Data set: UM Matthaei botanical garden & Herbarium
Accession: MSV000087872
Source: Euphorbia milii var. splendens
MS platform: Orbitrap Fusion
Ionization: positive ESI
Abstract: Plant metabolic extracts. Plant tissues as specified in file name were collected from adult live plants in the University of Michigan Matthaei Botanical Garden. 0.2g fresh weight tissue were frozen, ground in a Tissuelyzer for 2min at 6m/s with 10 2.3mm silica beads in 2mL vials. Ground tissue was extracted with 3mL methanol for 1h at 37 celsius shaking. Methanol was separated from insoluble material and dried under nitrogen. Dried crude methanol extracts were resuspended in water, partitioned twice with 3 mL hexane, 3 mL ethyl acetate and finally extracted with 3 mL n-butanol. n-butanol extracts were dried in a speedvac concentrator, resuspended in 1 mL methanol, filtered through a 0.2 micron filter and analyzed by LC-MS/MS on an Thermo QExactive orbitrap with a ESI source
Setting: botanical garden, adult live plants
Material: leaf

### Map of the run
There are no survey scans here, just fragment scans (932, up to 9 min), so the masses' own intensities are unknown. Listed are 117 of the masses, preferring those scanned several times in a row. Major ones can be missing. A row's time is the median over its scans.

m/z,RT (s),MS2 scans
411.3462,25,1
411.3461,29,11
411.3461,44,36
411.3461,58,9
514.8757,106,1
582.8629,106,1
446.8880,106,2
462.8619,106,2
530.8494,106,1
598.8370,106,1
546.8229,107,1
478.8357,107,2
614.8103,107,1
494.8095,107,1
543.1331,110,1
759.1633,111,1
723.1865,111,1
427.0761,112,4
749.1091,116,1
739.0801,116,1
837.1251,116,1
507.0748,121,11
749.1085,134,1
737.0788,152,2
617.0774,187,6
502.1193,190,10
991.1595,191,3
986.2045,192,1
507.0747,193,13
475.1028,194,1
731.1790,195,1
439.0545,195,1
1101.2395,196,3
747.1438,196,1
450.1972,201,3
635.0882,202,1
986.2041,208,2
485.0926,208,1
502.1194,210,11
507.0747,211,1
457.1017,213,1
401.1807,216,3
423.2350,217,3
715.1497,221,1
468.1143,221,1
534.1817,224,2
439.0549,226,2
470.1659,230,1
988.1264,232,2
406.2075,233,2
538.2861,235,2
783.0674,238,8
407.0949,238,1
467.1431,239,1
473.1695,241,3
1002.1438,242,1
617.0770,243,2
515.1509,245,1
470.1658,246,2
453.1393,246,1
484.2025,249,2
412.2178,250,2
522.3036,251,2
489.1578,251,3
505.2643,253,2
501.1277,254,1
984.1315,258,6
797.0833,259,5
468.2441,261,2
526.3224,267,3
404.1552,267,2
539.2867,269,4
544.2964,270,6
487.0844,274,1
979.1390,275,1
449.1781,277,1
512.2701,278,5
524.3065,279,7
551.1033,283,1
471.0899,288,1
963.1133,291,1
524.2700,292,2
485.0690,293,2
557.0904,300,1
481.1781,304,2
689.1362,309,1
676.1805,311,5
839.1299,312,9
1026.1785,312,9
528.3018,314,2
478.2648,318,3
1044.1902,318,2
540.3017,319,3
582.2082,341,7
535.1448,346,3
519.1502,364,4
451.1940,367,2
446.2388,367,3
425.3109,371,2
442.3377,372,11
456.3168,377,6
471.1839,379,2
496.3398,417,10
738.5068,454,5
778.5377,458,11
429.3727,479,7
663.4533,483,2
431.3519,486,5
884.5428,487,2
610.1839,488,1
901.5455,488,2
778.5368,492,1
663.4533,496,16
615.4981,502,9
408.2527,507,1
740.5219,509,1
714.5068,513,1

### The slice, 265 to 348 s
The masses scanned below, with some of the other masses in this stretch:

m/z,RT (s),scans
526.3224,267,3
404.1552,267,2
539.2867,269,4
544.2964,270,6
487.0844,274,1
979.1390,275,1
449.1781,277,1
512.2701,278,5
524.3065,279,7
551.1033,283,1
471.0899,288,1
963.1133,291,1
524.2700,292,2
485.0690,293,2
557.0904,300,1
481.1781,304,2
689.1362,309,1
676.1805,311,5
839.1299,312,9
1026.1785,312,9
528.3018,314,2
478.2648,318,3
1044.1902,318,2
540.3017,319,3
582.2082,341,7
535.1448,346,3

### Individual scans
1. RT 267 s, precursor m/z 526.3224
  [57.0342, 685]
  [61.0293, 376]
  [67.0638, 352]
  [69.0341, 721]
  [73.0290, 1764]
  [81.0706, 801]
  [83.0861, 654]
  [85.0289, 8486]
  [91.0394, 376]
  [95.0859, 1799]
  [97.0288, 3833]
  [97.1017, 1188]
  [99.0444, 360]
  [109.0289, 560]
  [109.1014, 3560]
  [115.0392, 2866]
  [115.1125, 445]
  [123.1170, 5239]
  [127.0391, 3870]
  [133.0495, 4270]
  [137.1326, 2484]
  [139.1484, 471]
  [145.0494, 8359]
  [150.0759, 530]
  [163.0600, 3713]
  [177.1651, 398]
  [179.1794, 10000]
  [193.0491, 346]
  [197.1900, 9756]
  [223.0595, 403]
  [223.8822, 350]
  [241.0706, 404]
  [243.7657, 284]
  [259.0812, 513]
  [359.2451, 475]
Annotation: [M+NH4]+ of C24H44O11; a weak lead is CC(O)CCC1C(C)CC(OC2OC(COC3OCC(O)(CO)C3O)C(O)C(O)C2O)CC1(C)C or something close to it.
Peak assignments:
- 259.0812: C11H15O7+
- 241.0706: C11H13O6+
- 223.0595: C11H11O5+
- 197.1900: C13H25O+
- 179.1794: C13H23+
- 163.0600: C6H11O5+
- 150.0759: C5H12NO4+
- 145.0494: C6H9O4+
- 139.1484: C10H19+
- 137.1326: C10H17+
- 133.0495: C5H9O4+
- 127.0391: C6H7O3+
- 123.1170: C9H15+
- 115.1125: C7H15O+
- 115.0392: C5H7O3+
- 109.1014: C8H13+
- 109.0289: C6H5O2+
- 97.1017: C7H13+
- 97.0288: C5H5O2+
- 95.0859: C7H11+
- 85.0289: C4H5O2+
- 83.0861: C6H11+
- 81.0706: C6H9+
- 73.0290: C3H5O2+
- 69.0341: C4H5O+
- 57.0342: C3H5O+

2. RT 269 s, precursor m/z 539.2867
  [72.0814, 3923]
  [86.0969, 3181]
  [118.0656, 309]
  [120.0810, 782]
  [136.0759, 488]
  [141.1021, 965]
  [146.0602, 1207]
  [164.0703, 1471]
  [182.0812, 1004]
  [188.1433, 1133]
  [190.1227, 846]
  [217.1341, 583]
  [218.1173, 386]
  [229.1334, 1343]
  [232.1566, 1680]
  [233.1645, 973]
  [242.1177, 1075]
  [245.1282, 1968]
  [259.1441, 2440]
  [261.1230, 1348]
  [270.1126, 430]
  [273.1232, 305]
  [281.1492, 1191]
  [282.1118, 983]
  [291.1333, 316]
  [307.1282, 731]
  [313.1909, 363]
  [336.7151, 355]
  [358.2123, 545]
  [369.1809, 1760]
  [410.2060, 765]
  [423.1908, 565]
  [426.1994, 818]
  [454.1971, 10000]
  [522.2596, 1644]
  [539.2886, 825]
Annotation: Likely formula C29H38N4O6 ([M+H]+, ion C29H39N4O6+).
Peak assignments:
- 539.2886: C29H39N4O6+ (precursor)
- 522.2596: C29H36N3O6+ loss of NH3
- 454.1971: C24H28N3O6+ loss of C5H11N
- 423.1908: C24H27N2O5+ loss of C5H12N2O
- 369.1809: C21H25N2O4+ loss of C8H14N2O2
- 358.2123: C20H28N3O3+ loss of C9H11NO3
- 307.1282: C15H19N2O5+
- 282.1118: C17H16NO3+
- 281.1492: C14H21N2O4+
- 270.1126: C16H16NO3+
- 261.1230: C14H17N2O3+
- 259.1441: C15H19N2O2+
- 245.1282: C14H17N2O2+
- 242.1177: C15H16NO2+
- 233.1645: C14H21N2O+
- 232.1566: C14H20N2O+•
- 229.1334: C14H17N2O+
- 217.1341: C13H17N2O+
- 190.1227: C12H16NO+
- 188.1433: C13H18N+
- 182.0812: C9H12NO3+
- 164.0703: C9H10NO2+
- 146.0602: C9H8NO+
- 141.1021: C7H13N2O+
- 136.0759: C8H10NO+
- 120.0810: C8H10N+
- 86.0969: C5H12N+
- 72.0814: C4H10N+

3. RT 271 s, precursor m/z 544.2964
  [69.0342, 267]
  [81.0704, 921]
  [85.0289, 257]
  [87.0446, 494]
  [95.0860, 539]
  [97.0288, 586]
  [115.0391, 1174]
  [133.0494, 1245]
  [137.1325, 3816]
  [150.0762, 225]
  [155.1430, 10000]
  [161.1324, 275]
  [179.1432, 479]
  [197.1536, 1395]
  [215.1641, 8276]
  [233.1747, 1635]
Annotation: Likely formula C23H42O13 ([M+NH4]+, ion C23H46NO13+). Likely class: Fatty Acyls.
Peak assignments:
- 233.1747: C12H25O4+
- 215.1641: C12H23O3+
- 197.1536: C12H21O2+
- 179.1432: C12H19O+
- 155.1430: C10H19O+
- 137.1325: C10H17+
- 133.0494: C5H9O4+
- 115.0391: C5H7O3+
- 97.0288: C5H5O2+
- 95.0860: C7H11+
- 87.0446: C4H7O2+
- 81.0704: C6H9+

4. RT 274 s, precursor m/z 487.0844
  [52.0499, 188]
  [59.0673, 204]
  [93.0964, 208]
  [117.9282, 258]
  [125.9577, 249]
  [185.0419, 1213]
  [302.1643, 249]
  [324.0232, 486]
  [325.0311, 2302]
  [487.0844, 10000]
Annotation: [M+Na]+ of C21H20O12; a weak lead is Hyperoside, O=c1c(OC2OC(CO)C(O)C(O)C2O)c(-c2ccc(O)c(O)c2)oc2cc(O)cc(O)c12 or something close to it. Likely class: Flavonoids.
Peak assignments:
- 487.0844: C21H20NaO12+ (precursor)
- 325.0311: C15H10NaO7+ loss of C6H10O5
- 324.0232: C15H9NaO7+•
- 185.0419: C6H10NaO5+

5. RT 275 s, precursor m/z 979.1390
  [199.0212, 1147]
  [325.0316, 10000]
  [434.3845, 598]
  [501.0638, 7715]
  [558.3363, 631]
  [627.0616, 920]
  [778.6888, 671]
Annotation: Best ion formula, uncertain: C42H36NaO26+. Likely class: Tannins.
Peak assignments:
- 501.0638: C21H18NaO13+
- 325.0316: C15H10NaO7+
- 199.0212: C6H8NaO6+

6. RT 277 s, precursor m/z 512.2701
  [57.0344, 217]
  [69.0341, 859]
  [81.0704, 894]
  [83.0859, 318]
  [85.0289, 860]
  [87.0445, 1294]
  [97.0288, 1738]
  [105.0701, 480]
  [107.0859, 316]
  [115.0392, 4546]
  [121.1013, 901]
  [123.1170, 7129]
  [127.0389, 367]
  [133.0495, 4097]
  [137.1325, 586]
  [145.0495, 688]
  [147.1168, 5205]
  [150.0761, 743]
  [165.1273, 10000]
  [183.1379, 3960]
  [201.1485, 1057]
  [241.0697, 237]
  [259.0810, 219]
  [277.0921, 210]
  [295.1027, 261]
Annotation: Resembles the [M+NH4]+ spectrum of a known compound (CC(C=CC1(O)C(C)CC(=O)CC1(C)C)OC1OC(COC2OCC(O)C(O)C2O)C(O)C(O)C1O, m/z 538.2858); the precursor differs by -C2H2. (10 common, 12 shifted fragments) So [M+NH4]+ of C22H38O12. The scaffold is a hypothesis.
Peak assignments:
- 295.1027: C11H19O9+
- 259.0810: C11H15O7+
- 183.1379: C11H19O2+
- 165.1273: C11H17O+
- 147.1168: C11H15+
- 137.1325: C10H17+
- 133.0495: C5H9O4+
- 123.1170: C9H15+
- 121.1013: C9H13+
- 115.0392: C5H7O3+
- 107.0859: C8H11+
- 97.0288: C5H5O2+
- 87.0445: C4H7O2+
- 85.0289: C4H5O2+
- 83.0859: C6H11+
- 81.0704: C6H9+
- 69.0341: C4H5O+
- 57.0344: C3H5O+

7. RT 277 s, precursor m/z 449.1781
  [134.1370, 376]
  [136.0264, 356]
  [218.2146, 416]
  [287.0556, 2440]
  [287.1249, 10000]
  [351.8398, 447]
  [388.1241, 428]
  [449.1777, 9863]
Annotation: Best ion formula, uncertain: C21H30NaO9+.
Peak assignments:
- 449.1777: C21H30NaO9+ (precursor)
- 287.1249: C15H20NaO4+ loss of C6H10O5

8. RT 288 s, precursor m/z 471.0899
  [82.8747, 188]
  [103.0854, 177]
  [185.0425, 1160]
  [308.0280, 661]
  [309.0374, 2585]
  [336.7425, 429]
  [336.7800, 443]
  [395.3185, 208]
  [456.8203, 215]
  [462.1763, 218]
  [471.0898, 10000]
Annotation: Likely formula C21H20O11 ([M+Na]+, ion C21H20NaO11+). Likely class: Flavonoids. A better scan would help confirm this.
Ranked candidates for C21H20O11 [M+Na]+:
- Kaempferol-3-O-glucoside, O=c1c(OC2OC(CO)C(O)C(O)C2O)c(-c2ccc(O)cc2)oc2cc(O)cc(O)c12: 0.10
- quercitrin, CC1OC(Oc2c(-c3ccc(O)c(O)c3)oc3cc(O)cc(O)c3c2=O)C(O)C(O)C1O: 0.03
- none of these: 0.87
Peak assignments:
- 471.0898: C21H20NaO11+ (precursor)
- 309.0374: C15H10NaO6+ loss of C6H10O5
- 185.0425: C6H10NaO5+

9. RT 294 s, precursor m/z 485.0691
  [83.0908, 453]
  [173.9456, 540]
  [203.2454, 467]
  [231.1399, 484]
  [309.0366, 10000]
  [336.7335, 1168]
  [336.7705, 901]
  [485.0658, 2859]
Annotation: Best ion formula, uncertain: C21H18NaO12+.
Peak assignments:
- 485.0658: C21H18NaO12+ (precursor)
- 309.0366: C15H10NaO6+ loss of C6H8O6

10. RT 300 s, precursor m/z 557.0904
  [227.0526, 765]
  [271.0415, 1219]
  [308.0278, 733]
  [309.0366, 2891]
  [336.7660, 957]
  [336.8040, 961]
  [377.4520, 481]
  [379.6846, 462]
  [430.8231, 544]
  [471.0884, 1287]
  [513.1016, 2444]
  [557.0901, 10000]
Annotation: Likely formula C24H22O14 ([M+Na]+, ion C24H22NaO14+).

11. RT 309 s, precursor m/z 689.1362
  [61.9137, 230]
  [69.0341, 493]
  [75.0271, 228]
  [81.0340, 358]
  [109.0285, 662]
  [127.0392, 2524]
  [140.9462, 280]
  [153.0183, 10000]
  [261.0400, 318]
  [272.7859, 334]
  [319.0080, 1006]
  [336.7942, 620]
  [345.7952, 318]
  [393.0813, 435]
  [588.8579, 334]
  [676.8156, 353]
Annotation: Likely formula C31H28O18 ([M+H]+, ion C31H29O18+).
Peak assignments:
- 393.0813: C18H17O10+
- 153.0183: C7H5O4+
- 127.0392: C6H7O3+
- 109.0285: C6H5O2+
- 69.0341: C4H5O+

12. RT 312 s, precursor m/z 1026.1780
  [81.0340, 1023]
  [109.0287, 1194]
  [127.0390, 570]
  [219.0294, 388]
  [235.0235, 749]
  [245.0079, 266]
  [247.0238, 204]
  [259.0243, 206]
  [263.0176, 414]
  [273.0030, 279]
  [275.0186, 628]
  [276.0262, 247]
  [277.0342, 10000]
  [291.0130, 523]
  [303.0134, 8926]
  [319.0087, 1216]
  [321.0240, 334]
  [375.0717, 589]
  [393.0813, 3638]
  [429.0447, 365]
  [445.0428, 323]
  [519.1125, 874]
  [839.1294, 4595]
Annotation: Best ion formula, uncertain: C45H40NO27+. Likely class: Tannins.
Peak assignments:
- 839.1294: C38H31O22+ loss of C7H9NO5
- 519.1125: C24H23O13+
- 393.0813: C18H17O10+
- 375.0717: C18H15O9+
- 291.0130: C13H7O8+
- 277.0342: C13H9O7+
- 275.0186: C13H7O7+
- 235.0235: C11H7O6+
- 127.0390: C6H7O3+
- 109.0287: C6H5O2+
- 81.0340: C5H5O+

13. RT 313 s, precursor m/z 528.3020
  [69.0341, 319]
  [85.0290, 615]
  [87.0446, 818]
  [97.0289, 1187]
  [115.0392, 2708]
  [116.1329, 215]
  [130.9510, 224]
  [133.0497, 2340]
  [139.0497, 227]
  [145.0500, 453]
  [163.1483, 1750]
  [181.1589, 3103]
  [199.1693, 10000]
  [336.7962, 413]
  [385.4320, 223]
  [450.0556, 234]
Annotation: Likely formula C23H42O12 ([M+NH4]+, ion C23H46NO12+).
Peak assignments:
- 199.1693: C12H23O2+
- 181.1589: C12H21O+
- 163.1483: C12H19+
- 145.0500: C6H9O4+
- 133.0497: C5H9O4+
- 115.0392: C5H7O3+
- 97.0289: C5H5O2+
- 87.0446: C4H7O2+
- 85.0290: C4H5O2+

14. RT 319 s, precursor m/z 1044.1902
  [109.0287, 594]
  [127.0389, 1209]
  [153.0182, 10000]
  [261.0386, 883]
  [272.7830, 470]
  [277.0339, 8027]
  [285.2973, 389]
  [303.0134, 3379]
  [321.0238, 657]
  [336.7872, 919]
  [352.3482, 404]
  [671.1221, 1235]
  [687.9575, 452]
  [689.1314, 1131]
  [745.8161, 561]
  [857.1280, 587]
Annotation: Best ion formula, uncertain: C45H42NO28+. This ion alone may not settle the call.
Peak assignments:
- 857.1280: C34H33O26+ loss of C11H9NO2
- 689.1314: C38H25O13+
- 321.0238: C14H9O9+
- 277.0339: C13H9O7+
- 261.0386: C13H9O6+
- 153.0182: C7H5O4+
- 127.0389: C6H7O3+
- 109.0287: C6H5O2+

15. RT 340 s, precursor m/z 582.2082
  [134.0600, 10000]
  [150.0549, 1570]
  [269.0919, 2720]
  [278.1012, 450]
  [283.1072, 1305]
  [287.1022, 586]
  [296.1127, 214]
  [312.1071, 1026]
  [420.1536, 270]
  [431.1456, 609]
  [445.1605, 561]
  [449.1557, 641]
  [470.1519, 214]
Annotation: Formula candidates: C29H32N3O10+, score 0.26. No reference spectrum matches.

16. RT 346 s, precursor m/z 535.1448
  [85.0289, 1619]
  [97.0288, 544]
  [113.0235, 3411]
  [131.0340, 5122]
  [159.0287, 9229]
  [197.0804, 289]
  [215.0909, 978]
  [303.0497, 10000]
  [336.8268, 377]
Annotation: [M+H]+ of C25H26O13; a weak lead is Parthenosin, CCCCOC(=O)C1OC(Oc2c(-c3ccc(O)c(O)c3)oc3cc(O)cc(O)c3c2=O)C(O)C(O)C1O or something close to it. Likely class: Flavonoids.
Peak assignments:
- 303.0497: C15H11O7+
- 215.0909: C10H15O5+
- 159.0287: C6H7O5+
- 131.0340: C5H7O4+
- 113.0235: C5H5O3+
- 97.0288: C5H5O2+
- 85.0289: C4H5O2+

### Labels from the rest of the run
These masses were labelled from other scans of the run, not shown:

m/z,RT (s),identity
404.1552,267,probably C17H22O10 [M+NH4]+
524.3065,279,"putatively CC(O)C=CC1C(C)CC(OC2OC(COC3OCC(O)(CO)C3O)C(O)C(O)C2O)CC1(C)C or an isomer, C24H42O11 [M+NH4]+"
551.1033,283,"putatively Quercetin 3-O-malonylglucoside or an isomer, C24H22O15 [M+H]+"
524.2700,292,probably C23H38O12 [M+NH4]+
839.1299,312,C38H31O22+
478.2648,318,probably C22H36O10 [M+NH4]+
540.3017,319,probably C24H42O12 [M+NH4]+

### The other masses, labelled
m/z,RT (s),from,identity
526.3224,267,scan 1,"tentatively CC(O)CCC1C(C)CC(OC2OC(COC3OCC(O)(CO)C3O)C(O)C(O)C2O)CC1(C)C or an isomer, C24H44O11 [M+NH4]+"
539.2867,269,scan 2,probably C29H38N4O6 [M+H]+
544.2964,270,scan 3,probably C23H42O13 [M+NH4]+
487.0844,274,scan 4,"tentatively Hyperoside or an isomer, C21H20O12 [M+Na]+"
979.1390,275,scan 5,tentatively C42H36NaO26+
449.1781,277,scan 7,tentatively C21H30NaO9+
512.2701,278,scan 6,probably C22H38O12 [M+NH4]+
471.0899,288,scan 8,probably C21H20O11 [M+Na]+
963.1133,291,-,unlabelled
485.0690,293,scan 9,tentatively C21H18NaO12+
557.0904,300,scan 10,probably C24H22O14 [M+Na]+
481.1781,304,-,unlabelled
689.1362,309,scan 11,probably C31H28O18 [M+H]+
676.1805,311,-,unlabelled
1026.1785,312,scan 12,tentatively C45H40NO27+
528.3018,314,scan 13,probably C23H42O12 [M+NH4]+
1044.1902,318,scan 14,tentatively C45H42NO28+
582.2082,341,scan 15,unlabelled
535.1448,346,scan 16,"tentatively Parthenosin or an isomer, C25H26O13 [M+H]+"